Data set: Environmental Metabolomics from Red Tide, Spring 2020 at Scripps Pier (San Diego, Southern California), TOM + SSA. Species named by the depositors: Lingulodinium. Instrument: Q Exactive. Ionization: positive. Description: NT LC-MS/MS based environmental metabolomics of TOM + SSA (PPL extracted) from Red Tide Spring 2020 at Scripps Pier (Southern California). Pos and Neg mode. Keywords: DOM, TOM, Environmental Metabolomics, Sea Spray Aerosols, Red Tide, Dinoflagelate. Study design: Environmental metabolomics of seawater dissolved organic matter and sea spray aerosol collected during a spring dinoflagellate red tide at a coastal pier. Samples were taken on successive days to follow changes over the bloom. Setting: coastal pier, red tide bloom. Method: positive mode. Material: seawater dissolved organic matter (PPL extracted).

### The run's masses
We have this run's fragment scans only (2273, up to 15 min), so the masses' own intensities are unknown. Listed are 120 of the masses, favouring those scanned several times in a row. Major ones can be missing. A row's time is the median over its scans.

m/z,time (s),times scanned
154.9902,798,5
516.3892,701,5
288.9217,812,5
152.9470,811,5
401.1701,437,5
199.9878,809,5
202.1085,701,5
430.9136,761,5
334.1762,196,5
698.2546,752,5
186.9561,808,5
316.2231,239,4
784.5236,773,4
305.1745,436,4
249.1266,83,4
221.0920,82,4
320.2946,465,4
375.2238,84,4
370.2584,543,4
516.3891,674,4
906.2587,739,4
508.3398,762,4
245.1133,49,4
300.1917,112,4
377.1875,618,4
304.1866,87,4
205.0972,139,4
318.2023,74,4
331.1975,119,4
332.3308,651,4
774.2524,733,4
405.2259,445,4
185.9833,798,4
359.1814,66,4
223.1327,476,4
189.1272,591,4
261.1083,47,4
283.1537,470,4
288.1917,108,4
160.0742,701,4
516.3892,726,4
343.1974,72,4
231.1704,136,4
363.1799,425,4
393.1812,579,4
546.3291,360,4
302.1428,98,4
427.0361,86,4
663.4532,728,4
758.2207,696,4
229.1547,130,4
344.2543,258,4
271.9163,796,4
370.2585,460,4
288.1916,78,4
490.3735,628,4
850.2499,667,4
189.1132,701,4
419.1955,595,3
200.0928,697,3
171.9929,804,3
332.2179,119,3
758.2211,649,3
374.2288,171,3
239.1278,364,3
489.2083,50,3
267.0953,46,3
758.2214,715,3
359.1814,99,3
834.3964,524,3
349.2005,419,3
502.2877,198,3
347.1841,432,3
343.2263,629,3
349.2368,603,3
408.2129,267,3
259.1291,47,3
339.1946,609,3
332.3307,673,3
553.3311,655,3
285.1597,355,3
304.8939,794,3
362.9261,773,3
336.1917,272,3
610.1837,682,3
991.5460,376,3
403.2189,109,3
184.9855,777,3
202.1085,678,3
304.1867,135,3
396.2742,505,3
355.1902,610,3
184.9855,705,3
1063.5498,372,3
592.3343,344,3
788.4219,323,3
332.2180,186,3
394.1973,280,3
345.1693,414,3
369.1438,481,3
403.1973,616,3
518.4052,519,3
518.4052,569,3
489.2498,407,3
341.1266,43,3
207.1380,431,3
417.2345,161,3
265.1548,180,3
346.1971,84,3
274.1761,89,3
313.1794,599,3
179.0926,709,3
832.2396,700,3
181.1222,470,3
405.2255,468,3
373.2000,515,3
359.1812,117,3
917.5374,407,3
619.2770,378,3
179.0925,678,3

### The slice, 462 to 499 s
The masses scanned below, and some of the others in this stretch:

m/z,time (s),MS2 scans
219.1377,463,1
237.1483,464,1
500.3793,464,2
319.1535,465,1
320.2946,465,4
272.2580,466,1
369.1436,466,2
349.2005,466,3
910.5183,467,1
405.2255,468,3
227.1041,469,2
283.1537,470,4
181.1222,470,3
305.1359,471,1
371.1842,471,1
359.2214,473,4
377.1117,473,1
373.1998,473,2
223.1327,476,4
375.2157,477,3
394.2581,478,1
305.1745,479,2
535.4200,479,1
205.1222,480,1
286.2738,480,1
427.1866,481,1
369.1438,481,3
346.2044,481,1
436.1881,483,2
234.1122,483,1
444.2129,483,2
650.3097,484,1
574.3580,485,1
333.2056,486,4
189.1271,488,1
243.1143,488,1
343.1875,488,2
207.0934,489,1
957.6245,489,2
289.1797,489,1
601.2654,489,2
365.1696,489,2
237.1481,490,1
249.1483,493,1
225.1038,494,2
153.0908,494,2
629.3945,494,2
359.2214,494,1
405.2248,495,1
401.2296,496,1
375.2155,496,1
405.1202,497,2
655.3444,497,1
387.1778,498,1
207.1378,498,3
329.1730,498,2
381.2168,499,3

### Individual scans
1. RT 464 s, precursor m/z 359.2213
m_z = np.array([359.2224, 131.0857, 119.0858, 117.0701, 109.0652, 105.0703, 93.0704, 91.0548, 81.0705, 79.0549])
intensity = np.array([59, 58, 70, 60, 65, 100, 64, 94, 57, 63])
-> Likely formula C22H30O4 ([M+H]+, ion C22H31O4+). Estimated probability 0.94.
Fragment ions: 79.0549 = C6H7+; 81.0705 = C6H9+; 91.0548 = C7H7+; 93.0704 = C7H9+; 105.0703 = C8H9+; 109.0652 = C7H9O+; 117.0701 = C9H9+; 119.0858 = C9H11+; 131.0857 = C10H11+; 359.2224 = C22H31O4+ precursor
Ranked candidates for C22H30O4 [M+H]+: Canrenoic acid, CC12CCC(=O)C=C1C=CC1C2CCC2(C)C1CCC2(O)CCC(=O)O: 0.23; 13-epi-13-J4-NeuroP, CCC1C(=O)C=CC1C=CC(O)CC=CCC=CCC=CCCC(=O)O: 0.04; other: 0.73

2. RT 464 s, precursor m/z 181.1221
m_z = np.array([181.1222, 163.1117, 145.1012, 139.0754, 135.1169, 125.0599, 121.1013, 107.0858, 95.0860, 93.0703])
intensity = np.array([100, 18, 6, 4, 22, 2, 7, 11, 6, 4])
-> [M+H]+ of Dihydroactinidiolide (C11H16O2); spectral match. O1C(=O)C=C2C(C)(C)CCCC12C. Belongs to Benzofurans.
Fragment ions: 93.0703 = C7H9+ loss of C4H8O2; 95.0860 = C7H11+ loss of C4H6O2; 107.0858 = C8H11+ loss of C3H6O2; 121.1013 = C9H13+ loss of C2H4O2; 125.0599 = C7H9O2+ loss of C4H8; 135.1169 = C10H15+ loss of CH2O2; 139.0754 = C8H11O2+ loss of C3H6; 145.1012 = C11H13+ loss of 2 H2O; 163.1117 = C11H15O+ loss of H2O; 181.1222 = C11H17O2+ precursor

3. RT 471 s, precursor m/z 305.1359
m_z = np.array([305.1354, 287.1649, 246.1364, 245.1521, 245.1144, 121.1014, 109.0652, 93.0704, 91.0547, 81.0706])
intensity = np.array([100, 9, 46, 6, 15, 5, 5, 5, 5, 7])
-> Likely formula C15H22O5 ([M+Na]+, ion C15H22NaO5+).

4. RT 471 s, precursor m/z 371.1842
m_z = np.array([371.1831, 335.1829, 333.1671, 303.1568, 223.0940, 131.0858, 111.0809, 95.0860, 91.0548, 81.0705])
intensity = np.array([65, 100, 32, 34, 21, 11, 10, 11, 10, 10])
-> Ion formula probably C20H28NaO5+. Another ion of the same compound would help confirm this. Estimated probability 0.66.
Fragment ions: 81.0705 = C6H9+; 91.0548 = C7H7+; 95.0860 = C7H11+; 111.0809 = C7H11O+; 131.0858 = C10H11+; 223.0940 = C10H16NaO4+; 303.1568 = C16H24NaO4+ loss of C4H4O; 333.1671 = C17H26NaO5+ loss of C3H2; 371.1831 = C20H28NaO5+ precursor

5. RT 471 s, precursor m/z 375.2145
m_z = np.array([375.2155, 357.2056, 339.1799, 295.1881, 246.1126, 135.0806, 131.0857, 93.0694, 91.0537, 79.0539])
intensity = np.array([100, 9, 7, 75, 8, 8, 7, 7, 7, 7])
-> Composition C22H31O5+; not identified further.

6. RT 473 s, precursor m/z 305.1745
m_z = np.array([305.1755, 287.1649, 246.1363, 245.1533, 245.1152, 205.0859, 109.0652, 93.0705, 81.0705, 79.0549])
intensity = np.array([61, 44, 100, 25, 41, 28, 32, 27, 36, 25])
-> Composition C18H25O4+; not identified further. Estimated probability 0.99.
Fragment ions: 79.0549 = C6H7+; 81.0705 = C6H9+; 93.0705 = C7H9+; 109.0652 = C7H9O+; 205.0859 = C12H13O3+; 245.1533 = C16H21O2+ loss of C2H4O2; 287.1649 = C18H23O3+ loss of H2O; 305.1755 = C18H25O4+ precursor

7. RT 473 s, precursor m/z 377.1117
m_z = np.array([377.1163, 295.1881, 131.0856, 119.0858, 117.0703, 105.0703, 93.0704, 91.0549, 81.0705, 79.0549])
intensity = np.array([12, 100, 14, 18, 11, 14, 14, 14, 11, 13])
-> By mass alone: 131.0856 C10H11+, 119.0858 C9H11+, 117.0703 C9H9+, 105.0703 C8H9+, 93.0704 C7H9+, 91.0549 C7H7+, 81.0705 C6H9+, 79.0549 C6H7+.

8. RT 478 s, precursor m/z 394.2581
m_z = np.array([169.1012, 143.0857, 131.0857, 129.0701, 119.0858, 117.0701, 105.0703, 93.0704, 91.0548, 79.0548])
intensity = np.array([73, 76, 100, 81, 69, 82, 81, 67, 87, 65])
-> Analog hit: Iloprost | CC#CCC(C)C(O)C=CC1C(O)CC2CC(=CCCCC(=O)O)CC21 | [M+NH4]+ | delta +15.9949 | +O. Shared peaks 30, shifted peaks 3. That gives C22H32O5 ([M+NH4]+). The link is tentative.
Fragment ions: 79.0548 = C6H7+; 91.0548 = C7H7+; 93.0704 = C7H9+; 105.0703 = C8H9+; 117.0701 = C9H9+; 119.0858 = C9H11+; 129.0701 = C10H9+; 131.0857 = C10H11+; 143.0857 = C11H11+; 169.1012 = C13H13+

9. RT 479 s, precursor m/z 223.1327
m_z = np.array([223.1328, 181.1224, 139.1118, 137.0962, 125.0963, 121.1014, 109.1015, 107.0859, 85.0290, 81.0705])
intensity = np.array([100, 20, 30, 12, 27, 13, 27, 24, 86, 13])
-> Composition C13H19O3+; not identified further. Estimated probability 1.00.
Fragment ions: 81.0705 = C6H9+; 85.0290 = C4H5O2+; 107.0859 = C8H11+; 109.1015 = C8H13+; 121.1014 = C9H13+; 125.0963 = C8H13O+ loss of C5H6O2; 137.0962 = C9H13O+ loss of C4H6O2; 139.1118 = C9H15O+ loss of C4H4O2; 181.1224 = C11H17O2+ loss of C2H2O; 223.1328 = C13H19O3+ precursor

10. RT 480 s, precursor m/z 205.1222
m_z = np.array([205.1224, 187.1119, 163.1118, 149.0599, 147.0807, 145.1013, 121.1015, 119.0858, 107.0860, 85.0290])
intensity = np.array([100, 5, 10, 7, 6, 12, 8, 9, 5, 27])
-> Composition C13H17O2+; not identified further. Estimated probability 1.00.
Fragment ions: 85.0290 = C4H5O2+; 107.0860 = C8H11+ loss of C5H6O2; 119.0858 = C9H11+ loss of C4H6O2; 121.1015 = C9H13+ loss of C4H4O2; 145.1013 = C11H13+ loss of C2H4O2; 147.0807 = C10H11O+ loss of C3H6O; 149.0599 = C9H9O2+ loss of C4H8; 163.1118 = C11H15O+ loss of C2H2O; 187.1119 = C13H15O+ loss of H2O; 205.1224 = C13H17O2+ precursor

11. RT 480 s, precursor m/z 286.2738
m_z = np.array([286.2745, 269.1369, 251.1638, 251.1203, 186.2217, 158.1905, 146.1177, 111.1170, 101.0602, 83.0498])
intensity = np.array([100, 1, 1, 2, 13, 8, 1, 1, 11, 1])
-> Composition C17H36NO2+; not identified further. Estimated probability 1.00.
Fragment ions: 83.0498 = C5H7O+; 101.0602 = C5H9O2+; 111.1170 = C8H15+; 146.1177 = C7H16NO2+; 158.1905 = C10H24N+; 186.2217 = C12H28N+; 286.2745 = C17H36NO2+ precursor
Ranked candidates for C17H36NO2 [M]+: CCCCCCCCCC[N+](C)(C)CCCCC(=O)O (in silico): 0.14; other: 0.86

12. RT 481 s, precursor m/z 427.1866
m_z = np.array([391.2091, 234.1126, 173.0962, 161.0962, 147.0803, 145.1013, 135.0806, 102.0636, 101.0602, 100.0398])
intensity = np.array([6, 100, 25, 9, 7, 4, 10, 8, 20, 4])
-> [M+H]+ of C23H26N2O6; best candidate, uncertain: CC(C)(c1ccc(OCC2CNC(=O)O2)cc1)c1ccc(OCC2CNC(=O)O2)cc1. Estimated probability 0.52.
Fragment ions: 100.0398 = C4H6NO2+; 101.0602 = C5H9O2+; 135.0806 = C9H11O+; 145.1013 = C11H13+; 147.0803 = C10H11O+; 161.0962 = C11H13O+; 173.0962 = C12H13O+; 234.1126 = C13H16NO3+
Ranked candidates for C23H26N2O6 [M+H]+: CC(C)(c1ccc(OCC2CNC(=O)O2)cc1)c1ccc(OCC2CNC(=O)O2)cc1: 0.52; other: 0.48

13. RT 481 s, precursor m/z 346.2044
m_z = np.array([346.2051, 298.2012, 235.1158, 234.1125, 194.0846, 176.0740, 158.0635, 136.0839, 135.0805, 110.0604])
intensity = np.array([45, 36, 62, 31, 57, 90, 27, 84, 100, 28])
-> Ion formula probably C17H32NO4S+. A better scan would help confirm this. Estimated probability 0.85.
Fragment ions: 110.0604 = C6H8NO+; 135.0805 = C9H11O+; 158.0635 = C7H12NOS+; 176.0740 = C7H14NO2S+; 194.0846 = C7H16NO3S+; 235.1158 = C14H19OS+; 298.2012 = C16H28NO4+ loss of CH4S; 346.2051 = C17H32NO4S+ precursor

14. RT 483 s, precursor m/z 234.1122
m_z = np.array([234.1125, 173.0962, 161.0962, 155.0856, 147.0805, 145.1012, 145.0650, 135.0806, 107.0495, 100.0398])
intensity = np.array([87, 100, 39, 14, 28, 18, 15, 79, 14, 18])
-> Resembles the [M+H]+ spectrum of Metaxalone (Cc1cc(C)cc(OCC2CNC(=O)O2)c1, m/z 222.1125); the precursor differs by +C. (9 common, 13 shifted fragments) Likely C13H15NO3, observed as [M+H]+. The formula is firmer than the structure.
Fragment ions: 100.0398 = C4H6NO2+; 107.0495 = C7H7O+; 135.0806 = C9H11O+ loss of C4H5NO2; 145.0650 = C10H9O+ loss of C3H7NO2; 145.1012 = C11H13+ loss of C2H3NO3; 147.0805 = C10H11O+ loss of C3H5NO2; 155.0856 = C12H11+ loss of CH5NO3; 161.0962 = C11H13O+ loss of C2H3NO2; 173.0962 = C12H13O+ loss of CH3NO2; 234.1125 = C13H16NO3+ precursor

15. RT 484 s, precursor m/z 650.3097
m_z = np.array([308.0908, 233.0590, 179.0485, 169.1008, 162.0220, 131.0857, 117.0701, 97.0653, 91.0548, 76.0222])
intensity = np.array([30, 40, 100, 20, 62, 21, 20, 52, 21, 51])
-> Candidate ion formulas, none certain: C32H48N3O9S+ 0.19. By mass alone: 131.0857 C10H11+, 117.0701 C9H9+, 97.0653 C6H9O+, 91.0548 C7H7+. Possible markers: 91.0548 (benzyl or tropylium).

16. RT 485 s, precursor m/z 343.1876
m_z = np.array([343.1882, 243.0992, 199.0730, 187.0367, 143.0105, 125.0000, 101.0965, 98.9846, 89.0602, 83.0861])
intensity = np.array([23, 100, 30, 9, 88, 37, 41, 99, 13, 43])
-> [M+H]+ of C14H31O7P; best candidate, uncertain: bis(2-butoxyethyl) 2-hydroxyethyl phosphate, CCCCOCCOP(=O)(OCCO)OCCOCCCC. Estimated probability 0.63. Class: Organic phosphoric acids and derivatives.
Fragment ions: 83.0861 = C6H11+; 89.0602 = C4H9O2+; 98.9846 = H4O4P+; 101.0965 = C6H13O+; 125.0000 = C2H6O4P+; 143.0105 = C2H8O5P+; 187.0367 = C4H12O6P+; 199.0730 = C6H16O5P+; 243.0992 = C8H20O6P+; 343.1882 = C14H32O7P+ precursor
Ranked candidates for C14H31O7P [M+H]+: bis(2-butoxyethyl) 2-hydroxyethyl phosphate, CCCCOCCOP(=O)(OCCO)OCCOCCCC: 0.63; CCCCOCCOCCOP(=O)(O)OCCOCCCC (in silico): 0.05; other: 0.32

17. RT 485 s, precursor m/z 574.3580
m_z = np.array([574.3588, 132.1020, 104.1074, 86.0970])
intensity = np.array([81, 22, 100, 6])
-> Formula C29H51NO10 ([M+H]+), rings plus double bonds: 5. No structure assigned.
Fragment ions: 86.0970 = C5H12N+; 104.1074 = C5H14NO+; 132.1020 = C6H14NO2+; 574.3588 = C29H52NO10+ precursor

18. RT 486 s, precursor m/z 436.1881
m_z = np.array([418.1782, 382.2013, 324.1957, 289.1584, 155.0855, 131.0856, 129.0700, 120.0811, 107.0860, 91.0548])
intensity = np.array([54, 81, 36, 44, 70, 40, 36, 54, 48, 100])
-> Losses from the precursor: H2O to 418.1782. By mass alone: 155.0855 C12H11+, 131.0856 C10H11+, 129.0700 C10H9+, 107.0860 C8H11+, 91.0548 C7H7+. Possible markers: 91.0548 (benzyl or tropylium).

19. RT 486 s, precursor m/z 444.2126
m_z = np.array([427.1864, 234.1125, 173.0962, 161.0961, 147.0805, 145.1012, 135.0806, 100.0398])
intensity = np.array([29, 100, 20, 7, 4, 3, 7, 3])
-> Comes out with scan 12, and the two masses fit one molecule, C23H26N2O6, as [M+H]+ there and [M+NH4]+ here. So this ion is probably C23H30N3O6+.
Fragment ions: 135.0806 = C9H11O+; 147.0805 = C10H11O+; 161.0961 = C11H13O+; 173.0962 = C12H13O+; 234.1125 = C13H16NO3+; 427.1864 = C23H27N2O6+ loss of NH3

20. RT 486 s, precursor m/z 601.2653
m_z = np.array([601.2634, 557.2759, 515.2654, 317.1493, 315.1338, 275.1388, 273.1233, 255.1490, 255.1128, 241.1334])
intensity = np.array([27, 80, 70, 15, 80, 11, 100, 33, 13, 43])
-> Likely formula C33H36N4O7 ([M+H]+, ion C33H37N4O7+). Estimated probability 0.98. Class: Tetrapyrroles and derivatives.
Fragment ions: 241.1334 = C15H17N2O+; 255.1128 = C15H15N2O2+; 255.1490 = C16H19N2O+; 273.1233 = C15H17N2O3+; 275.1388 = C15H19N2O3+; 315.1338 = C17H19N2O4+; 317.1493 = C17H21N2O4+; 515.2654 = C30H35N4O4+ loss of C3H2O3; 557.2759 = C32H37N4O5+ loss of CO2; 601.2634 = C33H37N4O7+ precursor

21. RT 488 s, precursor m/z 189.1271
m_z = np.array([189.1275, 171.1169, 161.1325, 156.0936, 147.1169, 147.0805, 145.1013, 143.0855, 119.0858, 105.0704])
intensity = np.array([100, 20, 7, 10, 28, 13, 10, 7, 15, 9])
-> Composition C13H17O+; not identified further. Estimated probability 1.00.
Fragment ions: 105.0704 = C8H9+ loss of C5H8O; 119.0858 = C9H11+ loss of C4H6O; 143.0855 = C11H11+ loss of C2H6O; 145.1013 = C11H13+ loss of C2H4O; 147.0805 = C10H11O+ loss of C3H6; 147.1169 = C11H15+ loss of C2H2O; 156.0936 = C12H12+•; 161.1325 = C12H17+ loss of CO; 171.1169 = C13H15+ loss of H2O; 189.1275 = C13H17O+ precursor

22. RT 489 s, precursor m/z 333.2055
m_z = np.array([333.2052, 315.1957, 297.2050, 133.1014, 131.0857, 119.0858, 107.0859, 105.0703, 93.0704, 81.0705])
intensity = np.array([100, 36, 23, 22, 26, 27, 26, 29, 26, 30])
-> Composition C20H29O4+; not identified further. Estimated probability 1.00.
Fragment ions: 81.0705 = C6H9+; 93.0704 = C7H9+; 105.0703 = C8H9+; 107.0859 = C8H11+; 119.0858 = C9H11+; 131.0857 = C10H11+; 133.1014 = C10H13+; 315.1957 = C20H27O3+ loss of H2O; 333.2052 = C20H29O4+ precursor

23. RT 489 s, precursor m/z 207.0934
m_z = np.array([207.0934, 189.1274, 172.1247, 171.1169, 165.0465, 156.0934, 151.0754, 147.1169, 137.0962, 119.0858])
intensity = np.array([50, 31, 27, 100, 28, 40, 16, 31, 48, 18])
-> Composition C13H16Cl+; not identified further. Another ion of the same compound would help confirm this. Estimated probability 0.93.
Fragment ions: 119.0858 = C9H11+ loss of C4H5Cl; 147.1169 = C11H15+ loss of C2HCl; 165.0465 = C10H10Cl+ loss of C3H6; 171.1169 = C13H15+ loss of HCl; 172.1247 = C13H16+•; 207.0934 = C13H16Cl+ precursor

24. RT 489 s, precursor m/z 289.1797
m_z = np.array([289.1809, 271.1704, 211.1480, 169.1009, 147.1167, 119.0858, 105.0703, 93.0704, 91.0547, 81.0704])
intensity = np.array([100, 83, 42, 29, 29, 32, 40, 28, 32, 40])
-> Composition C18H25O3+; not identified further. Estimated probability 1.00.
Fragment ions: 81.0704 = C6H9+; 91.0547 = C7H7+; 93.0704 = C7H9+; 105.0703 = C8H9+; 119.0858 = C9H11+; 147.1167 = C11H15+; 169.1009 = C13H13+; 211.1480 = C16H19+ loss of C2H6O3; 271.1704 = C18H23O2+ loss of H2O; 289.1809 = C18H25O3+ precursor

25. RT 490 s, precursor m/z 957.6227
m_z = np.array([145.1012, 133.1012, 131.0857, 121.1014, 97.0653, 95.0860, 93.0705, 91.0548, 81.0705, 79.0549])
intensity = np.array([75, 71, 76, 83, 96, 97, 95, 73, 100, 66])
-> By mass alone: 145.1012 C11H13+, 133.1012 C10H13+, 131.0857 C10H11+, 121.1014 C9H13+, 97.0653 C6H9O+, 95.0860 C7H11+, 93.0705 C7H9+, 91.0548 C7H7+, 81.0705 C6H9+, 79.0549 C6H7+. Possible markers: 91.0548 (benzyl or tropylium).

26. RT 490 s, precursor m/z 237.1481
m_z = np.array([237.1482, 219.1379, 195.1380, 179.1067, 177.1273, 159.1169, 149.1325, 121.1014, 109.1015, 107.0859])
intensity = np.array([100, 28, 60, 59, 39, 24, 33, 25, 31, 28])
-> Likely formula C14H20O3 ([M+H]+, ion C14H21O3+). Estimated probability 0.78.
Fragment ions: 107.0859 = C8H11+; 109.1015 = C8H13+; 121.1014 = C9H13+; 149.1325 = C11H17+ loss of C3H4O3; 159.1169 = C12H15+ loss of C2H6O3; 177.1273 = C12H17O+ loss of C2H4O2; 179.1067 = C11H15O2+ loss of C3H6O; 195.1380 = C12H19O2+ loss of C2H2O; 219.1379 = C14H19O2+ loss of H2O; 237.1482 = C14H21O3+ precursor

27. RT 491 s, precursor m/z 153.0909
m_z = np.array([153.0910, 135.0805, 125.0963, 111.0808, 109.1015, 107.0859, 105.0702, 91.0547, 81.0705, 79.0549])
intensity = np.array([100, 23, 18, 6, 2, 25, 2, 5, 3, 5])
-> Composition C9H13O2+; not identified further. Estimated probability 1.00.
Fragment ions: 79.0549 = C6H7+ loss of C3H6O2; 81.0705 = C6H9+ loss of C3H4O2; 91.0547 = C7H7+ loss of C2H6O2; 105.0702 = C8H9+ loss of CH4O2; 107.0859 = C8H11+ loss of CH2O2; 109.1015 = C8H13+ loss of CO2; 111.0808 = C7H11O+ loss of C2H2O; 125.0963 = C8H13O+ loss of CO; 135.0805 = C9H11O+ loss of H2O; 153.0910 = C9H13O2+ precursor

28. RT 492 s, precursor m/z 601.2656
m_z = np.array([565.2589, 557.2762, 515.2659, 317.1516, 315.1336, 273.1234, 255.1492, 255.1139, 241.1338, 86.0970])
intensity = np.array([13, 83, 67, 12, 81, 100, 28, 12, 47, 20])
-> Likely formula C33H36N4O7 ([M+H]+, ion C33H37N4O7+). Estimated probability 0.95. Class: Tetrapyrroles and derivatives.
Fragment ions: 86.0970 = C5H12N+; 241.1338 = C15H17N2O+; 255.1139 = C15H15N2O2+; 255.1492 = C16H19N2O+; 273.1234 = C15H17N2O3+; 315.1336 = C17H19N2O4+; 515.2659 = C30H35N4O4+ loss of C3H2O3; 557.2762 = C32H37N4O5+ loss of CO2

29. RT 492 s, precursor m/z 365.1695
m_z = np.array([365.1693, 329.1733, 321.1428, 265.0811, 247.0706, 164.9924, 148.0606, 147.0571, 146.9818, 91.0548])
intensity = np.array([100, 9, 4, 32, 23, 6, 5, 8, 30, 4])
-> Appears at about the same time as scan 16, and together they fit one molecule, C14H31O7P, as [M+H]+ there and [M+Na]+ here. The ion is then C14H31NaO7P+.
Fragment ions: 91.0548 = C7H7+; 146.9818 = C2H5NaO4P+; 164.9924 = C2H7NaO5P+; 247.0706 = C8H17NaO5P+; 265.0811 = C8H19NaO6P+; 329.1733 = C13H30O7P+ loss of CHNa; 365.1693 = C14H31NaO7P+ precursor
Ranked candidates for C14H31O7P [M+Na]+: bis(2-butoxyethyl) 2-hydroxyethyl phosphate, CCCCOCCOP(=O)(OCCO)OCCOCCCC: 0.47; other: 0.53

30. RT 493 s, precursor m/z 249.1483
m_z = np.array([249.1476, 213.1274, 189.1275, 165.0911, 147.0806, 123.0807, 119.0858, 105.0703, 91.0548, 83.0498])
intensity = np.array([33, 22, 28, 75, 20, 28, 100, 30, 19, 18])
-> Likely formula C15H20O3 ([M+H]+, ion C15H21O3+). Estimated probability 0.77.
Fragment ions: 83.0498 = C5H7O+; 91.0548 = C7H7+; 105.0703 = C8H9+; 119.0858 = C9H11+; 123.0807 = C8H11O+; 147.0806 = C10H11O+; 165.0911 = C10H13O2+ loss of C5H8O; 189.1275 = C13H17O+ loss of C2H4O2; 213.1274 = C15H17O+ loss of 2 H2O; 249.1476 = C15H21O3+ precursor

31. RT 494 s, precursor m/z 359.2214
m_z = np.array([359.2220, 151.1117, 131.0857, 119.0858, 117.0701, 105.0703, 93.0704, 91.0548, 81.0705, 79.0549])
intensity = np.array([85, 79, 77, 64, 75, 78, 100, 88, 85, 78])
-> Likely formula C22H30O4 ([M+H]+, ion C22H31O4+). Estimated probability 0.94.
Fragment ions: 79.0549 = C6H7+; 81.0705 = C6H9+; 91.0548 = C7H7+; 93.0704 = C7H9+; 105.0703 = C8H9+; 117.0701 = C9H9+; 119.0858 = C9H11+; 131.0857 = C10H11+; 151.1117 = C10H15O+; 359.2220 = C22H31O4+ precursor
Ranked candidates for C22H30O4 [M+H]+: Canrenoic acid, CC12CCC(=O)C=C1C=CC1C2CCC2(C)C1CCC2(O)CCC(=O)O: 0.24; 13-epi-13-J4-NeuroP, CCC1C(=O)C=CC1C=CC(O)CC=CCC=CCC=CCCC(=O)O: 0.04; other: 0.72

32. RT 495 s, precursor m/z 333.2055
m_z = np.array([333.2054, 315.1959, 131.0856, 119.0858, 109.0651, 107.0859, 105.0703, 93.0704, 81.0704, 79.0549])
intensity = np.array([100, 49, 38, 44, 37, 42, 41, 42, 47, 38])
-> Composition C20H29O4+; not identified further. Estimated probability 1.00.
Fragment ions: 79.0549 = C6H7+; 81.0704 = C6H9+; 93.0704 = C7H9+; 105.0703 = C8H9+; 107.0859 = C8H11+; 109.0651 = C7H9O+; 119.0858 = C9H11+; 131.0856 = C10H11+; 315.1959 = C20H27O3+ loss of H2O; 333.2054 = C20H29O4+ precursor

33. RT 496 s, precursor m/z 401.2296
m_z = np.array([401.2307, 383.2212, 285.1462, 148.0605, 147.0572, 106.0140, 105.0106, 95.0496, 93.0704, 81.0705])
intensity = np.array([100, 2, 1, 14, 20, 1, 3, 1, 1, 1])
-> Ion formula probably C22H34NaO5+. A better scan would help confirm this.

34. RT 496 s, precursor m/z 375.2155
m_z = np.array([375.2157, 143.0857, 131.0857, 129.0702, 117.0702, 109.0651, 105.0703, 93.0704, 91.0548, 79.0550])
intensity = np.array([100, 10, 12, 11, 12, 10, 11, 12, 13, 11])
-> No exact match. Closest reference: Bufarenogin, CC12CCC(O)CC1CCC1C2C(=O)C(O)C2(C)C(c3ccc(=O)oc3)CCC12O ([M+H]+ 417.2272), shifted by -42.0106 (-C2H2O). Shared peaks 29, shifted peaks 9. So [M+H]+ of C22H30O5. Treat the relationship as a lead only.
Fragment ions: 79.0550 = C6H7+; 91.0548 = C7H7+; 93.0704 = C7H9+; 105.0703 = C8H9+; 109.0651 = C7H9O+; 117.0702 = C9H9+; 129.0702 = C10H9+; 131.0857 = C10H11+; 143.0857 = C11H11+; 375.2157 = C22H31O5+ precursor

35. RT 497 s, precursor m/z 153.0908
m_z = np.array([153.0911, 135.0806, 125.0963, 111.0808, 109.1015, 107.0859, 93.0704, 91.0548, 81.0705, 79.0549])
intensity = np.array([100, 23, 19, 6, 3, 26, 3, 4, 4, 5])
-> Composition C9H13O2+; not identified further. Estimated probability 1.00.
Fragment ions: 79.0549 = C6H7+ loss of C3H6O2; 81.0705 = C6H9+ loss of C3H4O2; 91.0548 = C7H7+ loss of C2H6O2; 93.0704 = C7H9+ loss of C2H4O2; 107.0859 = C8H11+ loss of CH2O2; 109.1015 = C8H13+ loss of CO2; 111.0808 = C7H11O+ loss of C2H2O; 125.0963 = C8H13O+ loss of CO; 135.0806 = C9H11O+ loss of H2O; 153.0911 = C9H13O2+ precursor

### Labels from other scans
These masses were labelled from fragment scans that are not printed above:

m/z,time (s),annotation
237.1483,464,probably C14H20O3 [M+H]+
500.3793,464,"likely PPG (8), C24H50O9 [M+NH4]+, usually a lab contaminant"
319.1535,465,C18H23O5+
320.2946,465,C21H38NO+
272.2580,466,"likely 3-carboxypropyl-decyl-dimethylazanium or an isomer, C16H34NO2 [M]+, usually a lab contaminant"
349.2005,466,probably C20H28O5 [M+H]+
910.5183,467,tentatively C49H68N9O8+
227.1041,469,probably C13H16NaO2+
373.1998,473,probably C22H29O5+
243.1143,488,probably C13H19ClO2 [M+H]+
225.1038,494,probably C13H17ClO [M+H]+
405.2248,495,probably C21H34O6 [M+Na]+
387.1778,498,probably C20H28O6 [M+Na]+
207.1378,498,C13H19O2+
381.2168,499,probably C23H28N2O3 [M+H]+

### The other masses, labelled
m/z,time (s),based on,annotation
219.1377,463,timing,probably [M+H-H2O]+ of the molecule that gives 237.1483 (C14H20O3)
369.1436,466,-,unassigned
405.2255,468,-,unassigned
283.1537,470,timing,probably [M+H]+ of the molecule that gives 305.1359 (C15H22O5)
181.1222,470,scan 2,"putatively Dihydroactinidiolide, C11H16O2 [M+H]+"
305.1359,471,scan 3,probably C15H22O5 [M+Na]+
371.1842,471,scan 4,tentatively C20H28NaO5+
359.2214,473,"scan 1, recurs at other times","probably C22H30O4 [M+H]+ (perhaps background, or a peak's tail)"
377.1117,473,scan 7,unassigned
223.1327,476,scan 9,C13H19O3+
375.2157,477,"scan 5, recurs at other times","probably C22H31O5+ (perhaps background, or a peak's tail)"
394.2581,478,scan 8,probably C22H32O5 [M+NH4]+
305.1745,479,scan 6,C18H25O4+
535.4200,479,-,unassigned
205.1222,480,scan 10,C13H17O2+
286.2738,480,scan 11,C17H36NO2+
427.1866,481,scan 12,"tentatively CC(C)(c1ccc(OCC2CNC(=O)O2)cc1)c1ccc(OCC2CNC(=O)O2)cc1, C23H26N2O6 [M+H]+, usually a lab contaminant"
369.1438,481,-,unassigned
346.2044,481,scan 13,tentatively C17H32NO4S+
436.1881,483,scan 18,unassigned
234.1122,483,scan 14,probably C13H15NO3 [M+H]+
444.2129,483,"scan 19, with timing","probably [M+NH4]+ of the molecule that gives 427.1866 (C23H26N2O6), usually a lab contaminant"
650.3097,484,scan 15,unassigned
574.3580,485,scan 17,probably C29H51NO10 [M+H]+
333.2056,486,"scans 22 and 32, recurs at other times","C20H29O4+ (perhaps background, or a peak's tail)"
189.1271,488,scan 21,C13H17O+
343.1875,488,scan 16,"tentatively bis(2-butoxyethyl) 2-hydroxyethyl phosphate, C14H31O7P [M+H]+, usually a lab contaminant"
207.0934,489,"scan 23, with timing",probably [M+H-H2O]+ of the molecule that gives 225.1038 (C13H17ClO)
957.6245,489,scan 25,unassigned
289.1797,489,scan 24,C18H25O3+
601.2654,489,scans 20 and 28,probably C33H36N4O7 [M+H]+
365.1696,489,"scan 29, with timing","probably [M+Na]+ of the molecule that gives 343.1875 (tentatively bis(2-butoxyethyl) 2-hydroxyethyl phosphate), usually a lab contaminant"
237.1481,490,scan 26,probably C14H20O3 [M+H]+
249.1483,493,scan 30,probably C15H20O3 [M+H]+
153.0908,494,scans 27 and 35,C9H13O2+
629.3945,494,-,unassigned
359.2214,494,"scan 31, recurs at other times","probably C22H30O4 [M+H]+ (perhaps background, or a peak's tail)"
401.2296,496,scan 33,tentatively C22H34NaO5+
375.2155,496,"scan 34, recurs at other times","probably C22H30O5 [M+H]+ (perhaps background, or a peak's tail)"
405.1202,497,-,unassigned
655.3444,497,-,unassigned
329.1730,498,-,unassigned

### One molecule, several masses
- At 464 s, 2 masses probably come from one molecule, C14H20O3: 237.1483 [M+H]+ and 219.1377 [M+H-H2O]+.
- At 471 s, 2 masses probably come from one molecule, C15H22O5: 305.1359 [M+Na]+ and 283.1537 [M+H]+.
- At 481 s, 2 masses probably come from one molecule, tentatively CC(C)(c1ccc(OCC2CNC(=O)O2)cc1)c1ccc(OCC2CNC(=O)O2)cc1 (C23H26N2O6), usually a lab contaminant: 427.1866 [M+H]+ and 444.2129 [M+NH4]+.
- At 488 s, 2 masses probably come from one molecule, tentatively bis(2-butoxyethyl) 2-hydroxyethyl phosphate (C14H31O7P), usually a lab contaminant: 343.1875 [M+H]+ and 365.1696 [M+Na]+.
- At 494 s, 2 masses probably come from one molecule, C13H17ClO: 225.1038 [M+H]+ and 207.0934 [M+H-H2O]+.